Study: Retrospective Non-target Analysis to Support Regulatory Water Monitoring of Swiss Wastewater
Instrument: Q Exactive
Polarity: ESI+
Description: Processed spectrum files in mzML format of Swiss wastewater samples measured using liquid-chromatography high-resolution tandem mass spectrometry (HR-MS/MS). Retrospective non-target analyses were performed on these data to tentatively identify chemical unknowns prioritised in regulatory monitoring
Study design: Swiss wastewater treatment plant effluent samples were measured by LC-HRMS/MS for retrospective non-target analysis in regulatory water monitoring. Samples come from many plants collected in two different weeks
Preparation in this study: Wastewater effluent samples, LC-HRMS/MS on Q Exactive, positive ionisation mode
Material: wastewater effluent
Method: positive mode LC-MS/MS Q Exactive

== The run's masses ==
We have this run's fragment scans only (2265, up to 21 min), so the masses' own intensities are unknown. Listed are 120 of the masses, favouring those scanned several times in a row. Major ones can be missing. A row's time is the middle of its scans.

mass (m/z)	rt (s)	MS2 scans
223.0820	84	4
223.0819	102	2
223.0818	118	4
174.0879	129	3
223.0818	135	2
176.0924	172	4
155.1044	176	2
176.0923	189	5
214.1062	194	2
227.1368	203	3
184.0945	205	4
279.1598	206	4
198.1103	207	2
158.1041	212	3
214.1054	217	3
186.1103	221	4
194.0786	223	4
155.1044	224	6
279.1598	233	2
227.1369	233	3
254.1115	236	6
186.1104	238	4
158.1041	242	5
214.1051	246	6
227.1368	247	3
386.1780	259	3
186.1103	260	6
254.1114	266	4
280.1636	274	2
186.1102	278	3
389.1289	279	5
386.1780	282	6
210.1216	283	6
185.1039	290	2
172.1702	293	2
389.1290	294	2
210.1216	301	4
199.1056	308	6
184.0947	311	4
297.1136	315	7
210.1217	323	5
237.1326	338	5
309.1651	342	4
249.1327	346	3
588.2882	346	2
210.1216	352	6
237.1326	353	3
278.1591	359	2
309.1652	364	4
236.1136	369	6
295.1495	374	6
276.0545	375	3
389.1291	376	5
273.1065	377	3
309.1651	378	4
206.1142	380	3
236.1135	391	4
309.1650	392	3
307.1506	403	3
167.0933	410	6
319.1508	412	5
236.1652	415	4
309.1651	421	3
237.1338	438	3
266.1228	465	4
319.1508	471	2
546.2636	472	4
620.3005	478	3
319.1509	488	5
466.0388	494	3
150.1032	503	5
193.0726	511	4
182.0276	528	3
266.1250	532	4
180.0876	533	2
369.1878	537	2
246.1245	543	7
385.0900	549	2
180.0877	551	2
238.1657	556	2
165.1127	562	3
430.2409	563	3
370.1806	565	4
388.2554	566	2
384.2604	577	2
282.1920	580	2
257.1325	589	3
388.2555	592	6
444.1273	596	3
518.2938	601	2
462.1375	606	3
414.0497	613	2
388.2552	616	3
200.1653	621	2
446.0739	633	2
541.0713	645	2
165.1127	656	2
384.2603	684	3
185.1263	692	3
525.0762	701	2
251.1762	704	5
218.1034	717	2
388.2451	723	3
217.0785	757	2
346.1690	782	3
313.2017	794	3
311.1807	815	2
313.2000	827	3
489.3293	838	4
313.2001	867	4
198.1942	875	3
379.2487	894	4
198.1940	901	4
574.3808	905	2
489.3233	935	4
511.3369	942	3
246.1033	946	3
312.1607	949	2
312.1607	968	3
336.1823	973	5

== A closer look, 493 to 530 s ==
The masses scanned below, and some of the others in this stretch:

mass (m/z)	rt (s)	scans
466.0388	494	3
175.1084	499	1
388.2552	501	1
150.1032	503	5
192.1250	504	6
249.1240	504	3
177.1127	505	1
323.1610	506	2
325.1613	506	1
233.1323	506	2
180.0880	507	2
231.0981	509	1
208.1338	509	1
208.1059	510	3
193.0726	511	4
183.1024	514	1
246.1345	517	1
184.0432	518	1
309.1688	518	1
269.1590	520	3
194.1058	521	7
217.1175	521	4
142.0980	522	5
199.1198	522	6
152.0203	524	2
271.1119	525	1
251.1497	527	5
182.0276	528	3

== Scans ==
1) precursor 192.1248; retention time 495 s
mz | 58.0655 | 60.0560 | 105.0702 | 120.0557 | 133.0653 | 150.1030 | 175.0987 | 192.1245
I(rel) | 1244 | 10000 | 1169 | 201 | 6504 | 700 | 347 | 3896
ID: [M+H]+ of C9H13N5; best candidate, uncertain: 1-(o-Tolyl)biguanide, Cc1ccccc1N=C(N)N=C(N)N. Confidence 0.55. Likely class: Benzene and substituted derivatives. This scan alone may not settle the call.
Fragment ions: 58.0655 C3H8N+ loss of C6H6N4 | 150.1030 C8H12N3+ loss of CH2N2 | 192.1245 C9H14N5+ precursor
Possible structures for C9H13N5 [M+H]+ (probability): 1-(o-Tolyl)biguanide, Cc1ccccc1N=C(N)N=C(N)N (0.55) | 1-(diaminomethylidene)-2-(4-methylphenyl)guanidine, Cc1ccc(N=C(N)N=C(N)N)cc1 (0.09) | something else (0.36)

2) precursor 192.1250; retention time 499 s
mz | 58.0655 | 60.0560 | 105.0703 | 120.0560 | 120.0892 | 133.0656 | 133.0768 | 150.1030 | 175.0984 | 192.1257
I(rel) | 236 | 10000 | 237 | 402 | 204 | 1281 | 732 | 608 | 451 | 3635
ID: The ion is C9H14N5+. Confidence 1.00. Likely class: Benzene and substituted derivatives.
Fragment ions: 120.0560 C6H6N3+ loss of C3H8N2 | 133.0768 C8H9N2+ loss of CH5N3 | 150.1030 C8H12N3+ loss of CH2N2 | 175.0984 C9H11N4+ loss of NH3 | 192.1257 C9H14N5+ precursor

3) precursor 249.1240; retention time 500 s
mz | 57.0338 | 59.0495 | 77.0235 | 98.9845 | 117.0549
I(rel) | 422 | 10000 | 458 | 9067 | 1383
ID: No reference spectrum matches. Formula: undetermined. Small ions: 117.0549 C5H9O3+, 59.0495 C3H7O+.

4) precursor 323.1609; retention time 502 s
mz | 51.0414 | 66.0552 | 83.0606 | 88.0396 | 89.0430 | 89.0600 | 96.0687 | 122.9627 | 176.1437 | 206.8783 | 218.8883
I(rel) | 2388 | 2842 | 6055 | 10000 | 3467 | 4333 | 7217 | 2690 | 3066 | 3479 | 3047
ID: Tentative composition C16H23N2O5+. Confidence 0.66.
Fragment ions: 83.0606 C4H7N2+ | 88.0396 C3H6NO2+ | 89.0600 C4H9O2+ | 176.1437 C12H18N+ loss of C4H5NO5
Possible structures for C16H22N2O5 [M+H]+ (probability): Etifenin, CCc1cccc(CC)c1NC(=O)CN(CC(=O)O)CC(=O)O (0.15) | something else (0.85)

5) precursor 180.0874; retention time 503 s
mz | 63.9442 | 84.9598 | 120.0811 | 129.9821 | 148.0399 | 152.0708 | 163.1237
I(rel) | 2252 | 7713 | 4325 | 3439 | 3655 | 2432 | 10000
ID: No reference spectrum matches. Formula: undetermined.

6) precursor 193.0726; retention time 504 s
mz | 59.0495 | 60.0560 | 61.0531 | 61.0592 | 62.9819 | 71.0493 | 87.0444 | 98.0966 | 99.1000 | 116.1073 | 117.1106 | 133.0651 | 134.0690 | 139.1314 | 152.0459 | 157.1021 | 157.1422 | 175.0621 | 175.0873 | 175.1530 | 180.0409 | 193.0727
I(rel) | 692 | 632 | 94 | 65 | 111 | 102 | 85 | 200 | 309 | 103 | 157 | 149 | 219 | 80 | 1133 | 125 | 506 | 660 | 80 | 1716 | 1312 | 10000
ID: Tentative composition C8H9N4O2+.

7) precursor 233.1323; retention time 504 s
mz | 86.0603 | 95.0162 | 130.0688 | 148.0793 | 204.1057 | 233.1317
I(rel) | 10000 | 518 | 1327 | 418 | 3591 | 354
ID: Best formula C10H20N2O2S as [M+H]+; not identified further.
Fragment ions: 86.0603 C4H8NO+ loss of C6H13NOS | 95.0162 C2H7O2S+ loss of C8H14N2 | 130.0688 C6H12NS+ loss of C4H9NO2 | 148.0793 C6H14NOS+ loss of C4H7NO | 204.1057 C9H18NO2S+ loss of CH3N | 233.1317 C10H21N2O2S+ precursor

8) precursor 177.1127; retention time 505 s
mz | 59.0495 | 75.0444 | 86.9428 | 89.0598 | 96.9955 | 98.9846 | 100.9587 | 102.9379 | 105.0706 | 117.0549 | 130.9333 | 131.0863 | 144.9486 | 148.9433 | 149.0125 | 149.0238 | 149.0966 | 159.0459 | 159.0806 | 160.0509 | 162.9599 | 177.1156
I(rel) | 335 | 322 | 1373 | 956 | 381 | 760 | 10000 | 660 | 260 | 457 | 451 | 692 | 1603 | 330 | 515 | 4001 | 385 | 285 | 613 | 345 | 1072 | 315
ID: Tentative composition C8H17O4+. The call may need more than this one scan. Much of the strong signal is not assigned to this ion.

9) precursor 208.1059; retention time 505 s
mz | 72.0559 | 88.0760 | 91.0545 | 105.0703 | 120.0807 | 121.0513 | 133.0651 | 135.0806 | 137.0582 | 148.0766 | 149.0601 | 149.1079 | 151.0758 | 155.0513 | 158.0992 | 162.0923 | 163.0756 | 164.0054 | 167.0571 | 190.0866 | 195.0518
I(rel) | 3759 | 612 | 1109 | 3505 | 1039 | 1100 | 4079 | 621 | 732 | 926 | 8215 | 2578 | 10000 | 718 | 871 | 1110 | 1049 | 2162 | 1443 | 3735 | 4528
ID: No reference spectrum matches. Formula: undetermined. Small ions: 88.0760 C4H10NO+, 72.0559 C2H6N3+.

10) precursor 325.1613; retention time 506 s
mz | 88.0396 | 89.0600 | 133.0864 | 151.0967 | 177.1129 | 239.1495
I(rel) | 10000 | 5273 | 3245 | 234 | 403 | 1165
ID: The ion is best explained as C12H25N2O8+.
Fragment ions: 88.0396 C3H6NO2+ | 89.0600 C4H9O2+ | 133.0864 C6H13O3+ loss of C6H12N2O5 | 177.1129 C8H17O4+ loss of C4H8N2O4 | 239.1495 C10H23O6+ loss of C2H2N2O2

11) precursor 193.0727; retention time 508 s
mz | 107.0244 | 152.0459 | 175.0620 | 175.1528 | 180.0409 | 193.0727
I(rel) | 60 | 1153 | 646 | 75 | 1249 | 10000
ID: The ion is C8H9N4O2+. Confidence 0.99.
Fragment ions: 107.0244 C5H3N2O+ loss of C3H6N2O | 152.0459 C6H6N3O2+ loss of C2H3N | 175.0620 C8H7N4O+ loss of H2O | 193.0727 C8H9N4O2+ precursor

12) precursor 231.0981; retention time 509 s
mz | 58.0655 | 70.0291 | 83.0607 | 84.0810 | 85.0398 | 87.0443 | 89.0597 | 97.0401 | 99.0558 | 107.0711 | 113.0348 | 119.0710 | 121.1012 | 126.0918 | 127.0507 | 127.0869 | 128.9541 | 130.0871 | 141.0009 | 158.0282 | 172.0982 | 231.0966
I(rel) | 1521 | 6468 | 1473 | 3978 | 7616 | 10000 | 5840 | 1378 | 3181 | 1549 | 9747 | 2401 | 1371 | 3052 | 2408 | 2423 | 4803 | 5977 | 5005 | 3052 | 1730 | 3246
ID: The ion is C9H15N2O5+. Confidence 0.97.
Fragment ions: 58.0655 C3H8N+ loss of C6H7NO5 | 70.0291 C3H4NO+ loss of C6H11NO4 | 83.0607 C4H7N2+ loss of C5H8O5 | 84.0810 C5H10N+ loss of C4H5NO5 | 85.0398 C3H5N2O+ loss of C6H10O4 | 87.0443 C4H7O2+ loss of C5H8N2O3 | 89.0597 C4H9O2+ loss of C5H6N2O3 | 97.0401 C4H5N2O+ loss of C5H10O4 | 99.0558 C4H7N2O+ loss of C5H8O4 | 107.0711 C4H11O3+ loss of C5H4N2O2 | 113.0348 C4H5N2O2+ loss of C5H10O3 | 119.0710 C5H11O3+ loss of C4H4N2O2 | 126.0918 C7H12NO+ loss of C2H3NO4 | 127.0507 C5H7N2O2+ loss of C4H8O3 | 127.0869 C6H11N2O+ loss of C3H4O4 | 130.0871 C6H12NO2+ loss of C3H3NO3 | 172.0982 C8H14NO3+ loss of CHNO2 | 231.0966 C9H15N2O5+ precursor

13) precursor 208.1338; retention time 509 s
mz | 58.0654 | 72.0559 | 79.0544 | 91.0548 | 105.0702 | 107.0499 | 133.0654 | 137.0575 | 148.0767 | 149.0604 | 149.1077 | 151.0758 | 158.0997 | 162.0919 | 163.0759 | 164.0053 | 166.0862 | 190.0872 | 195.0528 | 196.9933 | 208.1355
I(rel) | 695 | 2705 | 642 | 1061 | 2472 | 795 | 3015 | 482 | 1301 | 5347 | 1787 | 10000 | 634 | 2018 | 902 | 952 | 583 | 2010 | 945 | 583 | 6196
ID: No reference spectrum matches. Tentative formulas, best first: C12H18NO2+, score 0.49. Mass differences fit C2H6O to 162.0919, C3H9N to 149.0604. Small ions: 151.0758 C9H11O2+, 149.1077 C9H13N2+, 107.0499 C7H7O+, 105.0702 C8H9+, 91.0548 C7H7+, 79.0544 C6H7+, 72.0559 C2H6N3+, 58.0654 C3H8N+.

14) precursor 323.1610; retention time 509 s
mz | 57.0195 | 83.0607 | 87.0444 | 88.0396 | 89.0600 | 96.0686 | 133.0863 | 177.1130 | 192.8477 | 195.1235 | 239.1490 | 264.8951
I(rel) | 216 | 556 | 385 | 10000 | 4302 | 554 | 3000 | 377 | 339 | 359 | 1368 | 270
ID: [M+H]+ of C16H22N2O5, probably Etifenin, CCc1cccc(CC)c1NC(=O)CN(CC(=O)O)CC(=O)O. Confidence 0.78.
Fragment ions: 83.0607 C4H7N2+ | 88.0396 C3H6NO2+ | 89.0600 C4H9O2+ | 133.0863 C6H13O3+ loss of C10H10N2O2
Possible structures for C16H22N2O5 [M+H]+ (probability): Etifenin, CCc1cccc(CC)c1NC(=O)CN(CC(=O)O)CC(=O)O (0.78) | something else (0.22)

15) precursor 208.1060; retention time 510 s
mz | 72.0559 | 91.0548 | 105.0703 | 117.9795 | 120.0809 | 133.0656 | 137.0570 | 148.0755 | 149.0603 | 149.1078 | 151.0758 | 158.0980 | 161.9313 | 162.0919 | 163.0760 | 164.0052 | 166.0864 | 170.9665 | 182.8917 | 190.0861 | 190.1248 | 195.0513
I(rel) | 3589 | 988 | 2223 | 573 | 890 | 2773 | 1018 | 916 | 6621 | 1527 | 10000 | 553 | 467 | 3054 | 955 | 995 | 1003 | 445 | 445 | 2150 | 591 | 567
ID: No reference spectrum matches. Formula: undetermined. Small ions: 72.0559 C2H6N3+.

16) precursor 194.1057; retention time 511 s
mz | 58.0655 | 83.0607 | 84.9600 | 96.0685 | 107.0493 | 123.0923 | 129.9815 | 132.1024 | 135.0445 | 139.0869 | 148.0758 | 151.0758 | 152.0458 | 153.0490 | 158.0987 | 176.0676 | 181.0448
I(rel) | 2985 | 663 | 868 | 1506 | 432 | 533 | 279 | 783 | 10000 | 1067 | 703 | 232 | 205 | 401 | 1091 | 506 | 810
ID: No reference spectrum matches. Formula: undetermined. Small ions: 148.0758 C9H10NO+, 139.0869 C7H11N2O+, 123.0923 C7H11N2+, 83.0607 C4H7N2+, 58.0655 C3H8N+.

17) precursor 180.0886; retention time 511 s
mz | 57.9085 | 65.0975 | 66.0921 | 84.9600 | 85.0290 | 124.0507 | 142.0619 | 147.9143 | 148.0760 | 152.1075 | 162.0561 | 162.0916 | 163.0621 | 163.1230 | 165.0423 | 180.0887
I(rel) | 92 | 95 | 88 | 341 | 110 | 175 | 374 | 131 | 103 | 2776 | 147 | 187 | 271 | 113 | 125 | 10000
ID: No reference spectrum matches. Formula: undetermined. Small ions: 124.0507 C5H6N3O+.

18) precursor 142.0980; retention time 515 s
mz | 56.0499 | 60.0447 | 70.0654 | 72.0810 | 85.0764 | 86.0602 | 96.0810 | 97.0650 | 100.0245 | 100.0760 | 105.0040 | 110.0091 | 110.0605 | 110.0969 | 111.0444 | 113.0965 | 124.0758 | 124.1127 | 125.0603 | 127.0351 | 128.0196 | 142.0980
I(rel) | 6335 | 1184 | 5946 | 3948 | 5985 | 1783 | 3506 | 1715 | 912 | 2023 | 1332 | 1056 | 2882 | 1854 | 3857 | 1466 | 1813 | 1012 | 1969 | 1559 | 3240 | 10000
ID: The ion is C6H12N3O+. Possibly formed in the source.

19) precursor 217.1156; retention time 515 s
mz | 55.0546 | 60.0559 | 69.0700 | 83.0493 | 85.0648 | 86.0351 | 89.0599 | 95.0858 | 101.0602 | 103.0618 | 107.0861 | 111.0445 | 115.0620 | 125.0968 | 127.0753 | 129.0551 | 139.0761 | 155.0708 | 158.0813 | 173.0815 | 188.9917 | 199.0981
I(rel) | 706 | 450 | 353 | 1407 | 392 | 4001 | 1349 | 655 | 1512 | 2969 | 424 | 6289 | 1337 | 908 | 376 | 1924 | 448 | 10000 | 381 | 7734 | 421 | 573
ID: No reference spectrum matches. Formula: undetermined. Small ions: 89.0599 C4H9O2+.

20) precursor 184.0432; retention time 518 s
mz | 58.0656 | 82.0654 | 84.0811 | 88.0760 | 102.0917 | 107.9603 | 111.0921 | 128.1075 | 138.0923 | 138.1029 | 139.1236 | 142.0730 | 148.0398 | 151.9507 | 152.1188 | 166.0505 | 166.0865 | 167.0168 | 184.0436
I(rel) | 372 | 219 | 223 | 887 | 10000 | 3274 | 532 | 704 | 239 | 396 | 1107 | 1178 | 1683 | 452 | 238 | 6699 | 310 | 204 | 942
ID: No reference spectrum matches. Formula: undetermined.

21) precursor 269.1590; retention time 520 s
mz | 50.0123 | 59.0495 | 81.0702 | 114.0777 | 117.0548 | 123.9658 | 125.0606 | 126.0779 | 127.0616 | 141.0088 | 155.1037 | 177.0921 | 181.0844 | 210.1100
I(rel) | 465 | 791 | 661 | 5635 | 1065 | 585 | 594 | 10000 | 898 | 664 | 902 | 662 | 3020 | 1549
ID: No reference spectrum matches. Formula: undetermined. Small ions: 81.0702 C6H9+, 59.0495 C3H7O+.

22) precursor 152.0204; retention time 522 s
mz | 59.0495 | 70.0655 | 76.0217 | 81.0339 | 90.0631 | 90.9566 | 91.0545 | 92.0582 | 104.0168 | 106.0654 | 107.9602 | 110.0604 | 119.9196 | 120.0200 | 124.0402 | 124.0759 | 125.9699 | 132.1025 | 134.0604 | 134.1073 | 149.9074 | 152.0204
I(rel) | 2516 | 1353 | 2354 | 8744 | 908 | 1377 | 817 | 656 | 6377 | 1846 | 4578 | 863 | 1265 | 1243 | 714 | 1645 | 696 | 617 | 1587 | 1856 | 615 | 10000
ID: Tentative composition C4H10NOS2+. This scan alone may not settle the call.

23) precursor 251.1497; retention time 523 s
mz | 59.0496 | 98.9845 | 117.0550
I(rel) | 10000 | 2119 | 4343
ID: Likely formula C11H22O6 ([M+H]+, ion C11H23O6+). Confidence 0.84.
Fragment ions: 59.0496 C3H7O+ loss of C8H16O5 | 117.0550 C5H9O3+ loss of C6H14O3

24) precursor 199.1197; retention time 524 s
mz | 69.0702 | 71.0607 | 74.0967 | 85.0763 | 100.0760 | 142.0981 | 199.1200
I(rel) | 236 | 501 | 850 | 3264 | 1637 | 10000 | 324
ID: [M+H]+ of C8H14N4O2, probably Mebicar, CN1C(=O)N(C)C2C1N(C)C(=O)N2C. Confidence 0.70. Likely class: Azolidines.
Fragment ions: 71.0607 C3H7N2+ loss of C5H8N2O2 | 74.0967 C4H12N+ loss of C4H3N3O2 | 85.0763 C4H9N2+ loss of C4H6N2O2 | 100.0760 C5H10NO+ loss of C3H5N3O | 142.0981 C6H12N3O+ loss of C2H3NO | 199.1200 C8H15N4O2+ precursor
Possible structures for C8H14N4O2 [M+H]+ (probability): Mebicar, CN1C(=O)N(C)C2C1N(C)C(=O)N2C (0.70) | something else (0.30)

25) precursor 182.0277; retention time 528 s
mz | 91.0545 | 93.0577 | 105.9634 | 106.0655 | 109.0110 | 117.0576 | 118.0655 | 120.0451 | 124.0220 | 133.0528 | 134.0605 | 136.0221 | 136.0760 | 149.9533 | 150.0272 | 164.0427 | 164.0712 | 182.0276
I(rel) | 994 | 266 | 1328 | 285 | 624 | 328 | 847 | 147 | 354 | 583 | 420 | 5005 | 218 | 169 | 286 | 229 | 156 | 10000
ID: Tentative composition C8H8NO2S+. Confidence 0.63.
Fragment ions: 91.0545 C7H7+ loss of CHNO2S | 106.0655 C7H8N+ loss of CO2S | 109.0110 C6H5S+ loss of C2H3NO2 | 118.0655 C8H8N+ loss of O2S | 124.0220 C6H6NS+ loss of C2H2O2 | 133.0528 C8H7NO+• | 134.0605 C8H8NO+ loss of OS | 136.0221 C7H6NS+ loss of CH2O2 | 182.0276 C8H8NO2S+ precursor

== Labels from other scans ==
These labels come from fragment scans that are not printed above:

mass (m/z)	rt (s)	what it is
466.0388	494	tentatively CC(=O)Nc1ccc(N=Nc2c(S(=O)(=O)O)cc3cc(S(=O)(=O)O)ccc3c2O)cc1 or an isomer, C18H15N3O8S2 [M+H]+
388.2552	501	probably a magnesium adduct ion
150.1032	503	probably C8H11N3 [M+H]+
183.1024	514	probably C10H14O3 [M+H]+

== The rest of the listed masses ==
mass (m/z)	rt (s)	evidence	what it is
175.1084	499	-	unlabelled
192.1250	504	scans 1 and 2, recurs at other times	tentatively 1-(o-Tolyl)biguanide, C9H13N5 [M+H]+ (perhaps background, or a peak's tail)
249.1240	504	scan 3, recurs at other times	unlabelled (perhaps background, or a peak's tail)
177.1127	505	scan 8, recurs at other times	tentatively C8H17O4+ (the spectrum may be mixed) (perhaps background, or a peak's tail)
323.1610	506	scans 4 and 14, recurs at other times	likely Etifenin, C16H22N2O5 [M+H]+ (perhaps background, or a peak's tail)
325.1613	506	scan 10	C12H25N2O8+
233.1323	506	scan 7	probably C10H20N2O2S [M+H]+
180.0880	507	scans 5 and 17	unlabelled
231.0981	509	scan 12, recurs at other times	C9H15N2O5+ (perhaps background, or a peak's tail)
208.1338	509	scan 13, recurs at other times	unlabelled (perhaps background, or a peak's tail)
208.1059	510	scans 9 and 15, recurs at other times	unlabelled (perhaps background, or a peak's tail)
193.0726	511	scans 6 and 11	tentatively C8H9N4O2+
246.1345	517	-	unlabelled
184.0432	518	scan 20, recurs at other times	unlabelled (perhaps background, or a peak's tail)
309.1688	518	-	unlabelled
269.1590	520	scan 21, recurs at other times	unlabelled (perhaps background, or a peak's tail)
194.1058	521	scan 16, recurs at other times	unlabelled (perhaps background, or a peak's tail)
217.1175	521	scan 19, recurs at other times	unlabelled (perhaps background, or a peak's tail)
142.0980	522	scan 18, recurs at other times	probably C6H12N3O+ (perhaps background, or a peak's tail)
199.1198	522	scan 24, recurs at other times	likely Mebicar, C8H14N4O2 [M+H]+ (perhaps background, or a peak's tail)
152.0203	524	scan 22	tentatively C4H10NOS2+
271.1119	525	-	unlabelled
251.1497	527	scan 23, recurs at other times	probably C11H22O6 [M+H]+ (perhaps background, or a peak's tail)
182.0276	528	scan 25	tentatively C8H8NO2S+